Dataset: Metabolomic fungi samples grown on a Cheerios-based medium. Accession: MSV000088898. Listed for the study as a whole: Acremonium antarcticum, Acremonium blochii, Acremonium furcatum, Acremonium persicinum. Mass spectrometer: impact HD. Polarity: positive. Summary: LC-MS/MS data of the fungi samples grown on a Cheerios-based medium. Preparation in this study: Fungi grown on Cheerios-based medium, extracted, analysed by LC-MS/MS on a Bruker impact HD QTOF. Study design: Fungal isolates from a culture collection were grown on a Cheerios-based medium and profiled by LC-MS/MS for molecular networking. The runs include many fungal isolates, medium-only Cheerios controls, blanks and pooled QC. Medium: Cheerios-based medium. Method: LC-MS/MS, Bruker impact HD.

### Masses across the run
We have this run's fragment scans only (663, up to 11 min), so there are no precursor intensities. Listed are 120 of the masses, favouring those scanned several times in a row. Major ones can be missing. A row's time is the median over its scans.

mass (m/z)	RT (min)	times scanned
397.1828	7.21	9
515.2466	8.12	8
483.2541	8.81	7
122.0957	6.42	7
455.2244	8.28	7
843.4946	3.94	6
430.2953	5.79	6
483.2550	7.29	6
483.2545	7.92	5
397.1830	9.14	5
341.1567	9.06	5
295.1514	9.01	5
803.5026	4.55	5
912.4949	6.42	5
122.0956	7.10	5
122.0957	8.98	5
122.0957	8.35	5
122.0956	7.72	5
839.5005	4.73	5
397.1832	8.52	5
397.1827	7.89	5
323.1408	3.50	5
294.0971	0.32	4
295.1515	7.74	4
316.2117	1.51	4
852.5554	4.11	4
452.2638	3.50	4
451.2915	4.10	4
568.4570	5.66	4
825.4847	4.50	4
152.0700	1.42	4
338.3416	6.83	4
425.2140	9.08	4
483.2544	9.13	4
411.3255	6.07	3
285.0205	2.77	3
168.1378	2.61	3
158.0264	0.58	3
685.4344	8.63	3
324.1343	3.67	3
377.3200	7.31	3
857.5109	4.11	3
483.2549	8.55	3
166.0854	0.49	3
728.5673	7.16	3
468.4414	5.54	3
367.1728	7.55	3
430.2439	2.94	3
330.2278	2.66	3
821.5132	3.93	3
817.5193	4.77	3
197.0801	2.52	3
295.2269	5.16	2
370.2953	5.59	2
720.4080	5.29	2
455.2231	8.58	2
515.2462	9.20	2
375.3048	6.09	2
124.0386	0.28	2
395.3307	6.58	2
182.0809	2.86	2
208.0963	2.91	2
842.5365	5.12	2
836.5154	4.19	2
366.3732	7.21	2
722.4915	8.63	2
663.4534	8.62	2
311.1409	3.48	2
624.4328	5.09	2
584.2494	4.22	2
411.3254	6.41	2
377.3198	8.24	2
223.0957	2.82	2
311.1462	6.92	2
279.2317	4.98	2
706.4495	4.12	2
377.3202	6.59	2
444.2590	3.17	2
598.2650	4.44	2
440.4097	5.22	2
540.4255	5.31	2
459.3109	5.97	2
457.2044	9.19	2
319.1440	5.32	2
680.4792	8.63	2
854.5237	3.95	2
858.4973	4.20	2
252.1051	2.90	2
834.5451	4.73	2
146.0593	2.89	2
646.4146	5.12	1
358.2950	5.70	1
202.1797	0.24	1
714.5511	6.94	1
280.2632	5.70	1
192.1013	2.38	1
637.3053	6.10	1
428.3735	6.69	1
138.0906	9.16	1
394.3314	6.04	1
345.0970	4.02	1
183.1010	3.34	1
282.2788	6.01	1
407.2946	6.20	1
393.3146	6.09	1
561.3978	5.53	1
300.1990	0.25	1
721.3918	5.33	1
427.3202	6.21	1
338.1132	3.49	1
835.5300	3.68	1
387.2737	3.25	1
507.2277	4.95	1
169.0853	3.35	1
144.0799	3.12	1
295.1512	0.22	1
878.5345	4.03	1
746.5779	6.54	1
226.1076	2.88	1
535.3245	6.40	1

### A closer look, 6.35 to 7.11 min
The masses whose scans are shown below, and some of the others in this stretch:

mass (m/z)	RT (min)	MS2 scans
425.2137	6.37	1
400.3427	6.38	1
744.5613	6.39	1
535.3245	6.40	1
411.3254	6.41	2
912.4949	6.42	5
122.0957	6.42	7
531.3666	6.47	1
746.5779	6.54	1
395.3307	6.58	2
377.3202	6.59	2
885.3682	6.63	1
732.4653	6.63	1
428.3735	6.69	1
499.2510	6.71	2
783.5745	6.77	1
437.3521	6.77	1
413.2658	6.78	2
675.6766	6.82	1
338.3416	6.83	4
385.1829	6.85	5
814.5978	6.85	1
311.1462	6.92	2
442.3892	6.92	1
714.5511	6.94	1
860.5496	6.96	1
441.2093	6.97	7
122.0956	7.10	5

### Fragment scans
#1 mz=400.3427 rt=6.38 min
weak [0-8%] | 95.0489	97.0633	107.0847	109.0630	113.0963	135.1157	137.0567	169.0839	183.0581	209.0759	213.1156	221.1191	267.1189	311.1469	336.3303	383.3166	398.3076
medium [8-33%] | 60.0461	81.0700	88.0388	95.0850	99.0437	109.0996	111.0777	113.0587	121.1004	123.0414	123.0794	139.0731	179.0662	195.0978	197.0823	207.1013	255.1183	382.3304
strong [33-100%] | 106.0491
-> Composition C23H46NO4+; not identified further. (p = 0.99).
Peak assignments:
- 81.0700 C6H9+
- 88.0388 C3H6NO2+
- 95.0489 C6H7O+
- 95.0850 C7H11+
- 99.0437 C5H7O2+
- 106.0491 C3H8NO3+
- 107.0847 C8H11+
- 113.0587 C6H9O2+
- 113.0963 C7H13O+
- 121.1004 C9H13+
- 135.1157 C10H15+
- 382.3304 C23H44NO3+ (loss of H2O)

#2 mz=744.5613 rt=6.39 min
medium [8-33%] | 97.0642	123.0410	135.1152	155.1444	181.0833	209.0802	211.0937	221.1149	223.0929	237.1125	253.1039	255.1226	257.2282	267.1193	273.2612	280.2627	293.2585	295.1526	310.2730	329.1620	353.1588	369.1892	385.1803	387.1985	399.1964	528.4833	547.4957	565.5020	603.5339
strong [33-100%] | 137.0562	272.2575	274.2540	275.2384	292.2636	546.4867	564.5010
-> A weak lead: HexCer 35:2;O4, C41H77NO10, [M+H]+.

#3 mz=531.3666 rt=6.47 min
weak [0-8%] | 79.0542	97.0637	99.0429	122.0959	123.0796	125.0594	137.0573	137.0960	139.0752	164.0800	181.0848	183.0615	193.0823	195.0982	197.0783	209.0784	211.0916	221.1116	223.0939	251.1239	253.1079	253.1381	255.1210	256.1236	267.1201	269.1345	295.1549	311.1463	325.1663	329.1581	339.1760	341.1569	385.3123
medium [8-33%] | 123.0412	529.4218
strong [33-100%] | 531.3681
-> Low-mass fragments fit 137.0960 C9H13O+, 125.0594 C7H9O2+, 122.0959 C8H12N+, 79.0542 C6H7+. No formula scored well. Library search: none.

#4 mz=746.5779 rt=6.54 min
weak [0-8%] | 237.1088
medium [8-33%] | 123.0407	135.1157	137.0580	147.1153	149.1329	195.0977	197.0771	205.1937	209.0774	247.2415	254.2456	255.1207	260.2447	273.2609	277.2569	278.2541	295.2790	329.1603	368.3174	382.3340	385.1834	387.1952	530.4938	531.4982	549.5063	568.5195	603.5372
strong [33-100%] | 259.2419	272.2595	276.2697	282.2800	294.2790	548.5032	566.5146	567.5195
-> Mass differences fit C6H12O6 to 566.5146. Low-mass fragments fit 135.1157 C10H15+. No formula scored well. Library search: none.

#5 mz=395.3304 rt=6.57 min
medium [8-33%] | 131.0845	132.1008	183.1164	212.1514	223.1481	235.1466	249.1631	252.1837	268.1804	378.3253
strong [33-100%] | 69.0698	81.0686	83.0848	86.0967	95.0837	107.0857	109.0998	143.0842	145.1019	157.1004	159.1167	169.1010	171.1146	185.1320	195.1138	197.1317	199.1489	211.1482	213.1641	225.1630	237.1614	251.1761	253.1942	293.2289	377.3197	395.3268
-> Mass differences fit H2O to 377.3197. Low-mass fragments fit 169.1010 C13H13+, 159.1167 C12H15+, 157.1004 C12H13+, 143.0842 C11H11+, 131.0845 C10H11+, 107.0857 C8H11+, 86.0967 C5H12N+, 83.0848 C6H11+, 69.0698 C5H9+. No formula scored well. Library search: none.

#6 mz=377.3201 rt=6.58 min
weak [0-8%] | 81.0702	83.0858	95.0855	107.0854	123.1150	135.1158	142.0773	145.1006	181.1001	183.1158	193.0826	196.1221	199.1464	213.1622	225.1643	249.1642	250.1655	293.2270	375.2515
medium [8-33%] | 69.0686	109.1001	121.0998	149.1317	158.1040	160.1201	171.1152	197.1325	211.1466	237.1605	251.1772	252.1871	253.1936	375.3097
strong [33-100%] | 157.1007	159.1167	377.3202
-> Ion formula probably C28H41+. (p = 0.75).
Peak assignments:
- 81.0702 C6H9+
- 83.0858 C6H11+
- 95.0855 C7H11+
- 107.0854 C8H11+
- 109.1001 C8H13+
- 121.0998 C9H13+
- 135.1158 C10H15+
- 145.1006 C11H13+
- 149.1317 C11H17+
- 157.1007 C12H13+
- 159.1167 C12H15+
- 181.1001 C14H13+
- 183.1158 C14H15+
- 197.1325 C15H17+
- 199.1464 C15H19+
- 211.1466 C16H19+
- 213.1622 C16H21+
- 251.1772 C19H23+
- 252.1871 C19H24+•
- 253.1936 C19H25+
- 377.3202 C28H41+ precursor

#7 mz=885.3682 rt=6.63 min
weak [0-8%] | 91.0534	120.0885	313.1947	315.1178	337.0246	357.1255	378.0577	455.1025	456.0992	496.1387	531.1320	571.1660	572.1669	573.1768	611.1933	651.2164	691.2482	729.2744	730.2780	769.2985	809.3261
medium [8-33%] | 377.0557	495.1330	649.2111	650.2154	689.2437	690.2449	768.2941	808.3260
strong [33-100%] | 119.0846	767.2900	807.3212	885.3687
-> Mass differences fit C6H6 to 807.3212. Low-mass fragments fit 119.0846 C9H11+, 91.0534 C7H7+. No formula scored well. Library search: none.

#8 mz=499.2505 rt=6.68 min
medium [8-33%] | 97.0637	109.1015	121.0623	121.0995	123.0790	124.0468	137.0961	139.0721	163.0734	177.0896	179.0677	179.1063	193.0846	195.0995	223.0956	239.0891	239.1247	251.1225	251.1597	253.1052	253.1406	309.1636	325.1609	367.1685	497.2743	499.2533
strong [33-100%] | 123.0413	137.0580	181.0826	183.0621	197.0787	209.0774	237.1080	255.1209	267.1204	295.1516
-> Low-mass fragments fit 137.0961 C9H13O+, 109.1015 C8H13+. No formula scored well. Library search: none.

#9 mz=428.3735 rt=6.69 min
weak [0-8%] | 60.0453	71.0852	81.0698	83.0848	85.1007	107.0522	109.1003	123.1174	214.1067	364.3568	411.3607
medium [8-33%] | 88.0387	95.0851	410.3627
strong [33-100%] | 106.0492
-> C25H49NO4, [M+H]+, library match (level 2). SMILES CCCCCCCCCCCCCCCCCCCCCC(=O)NC(CO)C(=O)O Branching and double-bond position are not determined by this spectrum.
Peak assignments:
- 81.0698 C6H9+
- 83.0848 C6H11+
- 85.1007 C6H13+
- 88.0387 C3H6NO2+
- 95.0851 C7H11+
- 106.0492 C3H8NO3+
- 109.1003 C8H13+
- 364.3568 C24H46NO+ (loss of CH2O2 + H2O)
- 410.3627 C25H48NO3+ (loss of H2O)

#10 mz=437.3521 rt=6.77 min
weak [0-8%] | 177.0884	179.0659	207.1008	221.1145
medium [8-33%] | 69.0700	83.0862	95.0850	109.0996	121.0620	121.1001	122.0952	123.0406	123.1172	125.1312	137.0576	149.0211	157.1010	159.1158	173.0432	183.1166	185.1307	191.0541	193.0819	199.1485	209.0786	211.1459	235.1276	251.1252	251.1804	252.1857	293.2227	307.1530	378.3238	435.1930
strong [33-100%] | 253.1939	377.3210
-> Ion formula probably C29H45N2O+.

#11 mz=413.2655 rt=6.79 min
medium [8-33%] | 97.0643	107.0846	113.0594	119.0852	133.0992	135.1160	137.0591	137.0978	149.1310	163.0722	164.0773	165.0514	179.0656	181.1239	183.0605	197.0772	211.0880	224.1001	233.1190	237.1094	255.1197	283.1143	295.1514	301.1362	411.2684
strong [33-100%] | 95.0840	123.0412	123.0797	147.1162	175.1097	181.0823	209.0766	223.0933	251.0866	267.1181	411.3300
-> Ion formula probably C24H38NaO4+. (p = 0.84).
Peak assignments:
- 97.0643 C6H9O+
- 107.0846 C8H11+
- 113.0594 C6H9O2+
- 119.0852 C9H11+
- 135.1160 C10H15+
- 137.0591 C8H9O2+
- 147.1162 C11H15+
- 149.1310 C11H17+
- 163.0722 C8H12NaO2+
- 165.0514 C7H10NaO3+
- 175.1097 C10H16NaO+
- 181.0823 C8H14NaO3+
- 197.0772 C8H14NaO4+
- 223.0933 C10H16NaO4+
- 237.1094 C11H18NaO4+
Chance of each structure for C24H38O4 [M+Na]+:
- 0.11 Apocholic acid, CC(CCC(=O)O)C1CCC2=C3CCC4CC(O)CCC4(C)C3CC(O)C21C
- 0.89 not listed

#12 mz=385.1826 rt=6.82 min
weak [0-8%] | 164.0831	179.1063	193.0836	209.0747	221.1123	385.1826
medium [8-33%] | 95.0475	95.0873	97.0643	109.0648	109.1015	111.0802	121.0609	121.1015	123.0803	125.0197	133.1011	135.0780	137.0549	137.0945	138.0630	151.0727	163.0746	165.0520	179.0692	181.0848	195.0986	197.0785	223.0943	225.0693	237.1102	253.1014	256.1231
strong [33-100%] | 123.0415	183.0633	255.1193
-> Low-mass fragments fit 133.1011 C10H13+, 121.1015 C9H13+, 111.0802 C7H11O+, 109.1015 C8H13+, 109.0648 C7H9O+. No formula scored well. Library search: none.

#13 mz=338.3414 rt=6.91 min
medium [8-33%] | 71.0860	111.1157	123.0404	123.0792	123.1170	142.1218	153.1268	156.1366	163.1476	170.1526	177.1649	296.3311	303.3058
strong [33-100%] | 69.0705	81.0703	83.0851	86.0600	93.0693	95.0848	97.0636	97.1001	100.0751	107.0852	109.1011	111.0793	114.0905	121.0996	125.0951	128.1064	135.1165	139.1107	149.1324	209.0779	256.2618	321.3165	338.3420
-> Ion C22H44NO+, likely [M+H]+ of C22H43NO; structure open. (p = 0.94). Likely class: Fatty Acyls.
Peak assignments:
- 69.0705 C5H9+
- 71.0860 C5H11+
- 81.0703 C6H9+
- 83.0851 C6H11+
- 86.0600 C4H8NO+
- 93.0693 C7H9+
- 95.0848 C7H11+
- 97.0636 C6H9O+
- 97.1001 C7H13+
- 100.0751 C5H10NO+
- 107.0852 C8H11+
- 109.1011 C8H13+
- 111.0793 C7H11O+
- 111.1157 C8H15+
- 114.0905 C6H12NO+
- 123.1170 C9H15+
- 125.0951 C8H13O+
- 128.1064 C7H14NO+
- 135.1165 C10H15+
- 139.1107 C9H15O+
- 142.1218 C8H16NO+
- 149.1324 C11H17+
- 153.1268 C10H17O+
- 163.1476 C12H19+
- 170.1526 C10H20NO+
- 256.2618 C16H34NO+ (loss of C6H10)
- 296.3311 C20H42N+ (loss of C2H2O)
- 338.3420 C22H44NO+ precursor

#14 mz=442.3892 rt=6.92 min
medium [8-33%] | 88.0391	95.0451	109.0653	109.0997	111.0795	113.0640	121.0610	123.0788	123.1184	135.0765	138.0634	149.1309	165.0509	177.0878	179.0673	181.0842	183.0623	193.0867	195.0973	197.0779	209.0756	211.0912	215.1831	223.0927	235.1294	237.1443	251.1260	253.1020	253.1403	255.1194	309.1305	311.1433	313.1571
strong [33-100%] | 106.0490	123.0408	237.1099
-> Ion formula probably C26H52NO4+. Much of the strong signal is not assigned to this ion.

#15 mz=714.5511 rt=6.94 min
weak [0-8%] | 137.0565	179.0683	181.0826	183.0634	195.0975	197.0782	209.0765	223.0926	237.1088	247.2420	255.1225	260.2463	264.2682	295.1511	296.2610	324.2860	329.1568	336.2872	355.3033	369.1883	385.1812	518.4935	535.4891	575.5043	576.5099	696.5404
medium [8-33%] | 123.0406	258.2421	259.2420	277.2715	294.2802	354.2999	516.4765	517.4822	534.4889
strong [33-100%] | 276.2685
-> Ion C40H76NO9+, likely [M+H]+ of C40H75NO9; structure open. (p = 0.95). Likely class: Sphingolipids.
Peak assignments:
- 255.1225 C13H19O5+
- 258.2421 C15H32NO2+
- 259.2420 C19H31+
- 264.2682 C18H34N+
- 276.2685 C19H34N+
- 354.2999 C21H40NO3+
- 516.4765 C34H62NO2+
- 518.4935 C34H64NO2+
- 534.4889 C34H64NO3+
- 575.5043 C37H67O4+
- 696.5404 C40H74NO8+ (loss of H2O)

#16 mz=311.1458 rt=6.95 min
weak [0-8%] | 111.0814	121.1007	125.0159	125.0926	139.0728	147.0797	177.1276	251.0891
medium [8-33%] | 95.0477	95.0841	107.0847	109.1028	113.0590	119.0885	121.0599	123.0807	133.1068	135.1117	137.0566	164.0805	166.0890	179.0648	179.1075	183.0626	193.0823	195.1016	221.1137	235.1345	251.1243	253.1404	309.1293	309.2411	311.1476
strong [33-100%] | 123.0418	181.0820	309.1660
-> Ion C14H24NaO6+, likely [M+Na]+ of C14H24O6; structure open. A better scan would help confirm this. (p = 0.80).
Peak assignments:
- 107.0847 C8H11+
- 113.0590 C6H9O2+
- 121.1007 C9H13+
- 125.0926 C6H14NaO+
- 137.0566 C6H10NaO2+
- 139.0728 C6H12NaO2+
- 147.0797 C10H11O+
- 177.1276 C12H17O+
- 181.0820 C8H14NaO3+
- 183.0626 C7H12NaO4+
- 193.0823 C9H14NaO3+
- 195.1016 C11H15O3+
- 221.1137 C11H18NaO3+ (loss of C3H6O3)
- 251.0891 C11H16NaO5+ (loss of C3H8O)
- 251.1243 C12H20NaO4+ (loss of C2H4O2)
- 253.1404 C12H22NaO4+ (loss of C2H2O2)
- 311.1476 C14H24NaO6+ precursor

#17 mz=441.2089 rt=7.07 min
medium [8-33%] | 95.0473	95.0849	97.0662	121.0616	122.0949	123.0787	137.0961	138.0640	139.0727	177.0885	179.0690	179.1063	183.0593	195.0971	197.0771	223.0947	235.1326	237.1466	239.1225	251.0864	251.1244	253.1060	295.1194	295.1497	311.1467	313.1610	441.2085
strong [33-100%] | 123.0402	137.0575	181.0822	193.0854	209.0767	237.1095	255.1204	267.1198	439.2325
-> Ion C20H34NaO9+, likely [M+Na]+ of C20H34O9; structure open. A better scan would help confirm this. (p = 0.81).
Peak assignments:
- 95.0473 C4H8NaO+
- 95.0849 C7H11+
- 121.0616 C6H10NaO+
- 137.0575 C6H10NaO2+
- 137.0961 C9H13O+
- 139.0727 C6H12NaO2+
- 177.0885 C9H14NaO2+
- 179.0690 C10H11O3+
- 179.1063 C11H15O2+
- 181.0822 C8H14NaO3+
- 193.0854 C11H13O3+
- 197.0771 C8H14NaO4+
- 209.0767 C9H14NaO4+
- 223.0947 C12H15O4+
- 235.1326 C14H19O3+
- 237.1095 C11H18NaO4+
- 237.1466 C14H21O3+
- 251.1244 C12H20NaO4+
- 253.1060 C13H17O5+
- 267.1198 C12H20NaO5+
- 295.1497 C14H24NaO5+
- 313.1610 C14H26NaO6+
- 441.2085 C20H34NaO9+ precursor

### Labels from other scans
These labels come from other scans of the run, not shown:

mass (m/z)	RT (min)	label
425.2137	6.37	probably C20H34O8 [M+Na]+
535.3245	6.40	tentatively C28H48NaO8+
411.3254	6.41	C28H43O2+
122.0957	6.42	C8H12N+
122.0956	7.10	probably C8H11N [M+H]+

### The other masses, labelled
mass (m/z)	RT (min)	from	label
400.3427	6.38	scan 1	C23H46NO4+
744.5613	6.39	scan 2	tentatively HexCer 35:2;O4, C41H77NO10 [M+H]+
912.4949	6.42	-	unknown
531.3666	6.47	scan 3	unknown
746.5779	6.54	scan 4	unknown
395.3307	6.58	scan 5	unknown
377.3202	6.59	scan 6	tentatively C28H41+
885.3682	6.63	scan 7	unknown
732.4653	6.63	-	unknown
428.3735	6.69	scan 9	putatively CCCCCCCCCCCCCCCCCCCCCC(=O)NC(CO)C(=O)O or an isomer, C25H49NO4 [M+H]+
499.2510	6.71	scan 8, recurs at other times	unknown (perhaps background, or a peak's tail)
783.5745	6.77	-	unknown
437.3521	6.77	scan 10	tentatively C29H45N2O+
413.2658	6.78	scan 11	tentatively C24H38NaO4+
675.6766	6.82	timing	probably [2M+H]+ of the molecule that gives 338.3416 (C22H43NO)
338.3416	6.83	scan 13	probably C22H43NO [M+H]+
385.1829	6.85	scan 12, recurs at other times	unknown (perhaps background, or a peak's tail)
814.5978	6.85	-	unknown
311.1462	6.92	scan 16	probably C14H24O6 [M+Na]+
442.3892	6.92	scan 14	tentatively C26H52NO4+ (the spectrum may be mixed)
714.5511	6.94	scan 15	probably C40H75NO9 [M+H]+
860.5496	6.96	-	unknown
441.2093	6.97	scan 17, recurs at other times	probably C20H34O9 [M+Na]+ (perhaps background, or a peak's tail)

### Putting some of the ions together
- At 6.83 min, 2 masses probably come from one molecule, C22H43NO: 338.3416 [M+H]+ and 675.6766 [2M+H]+.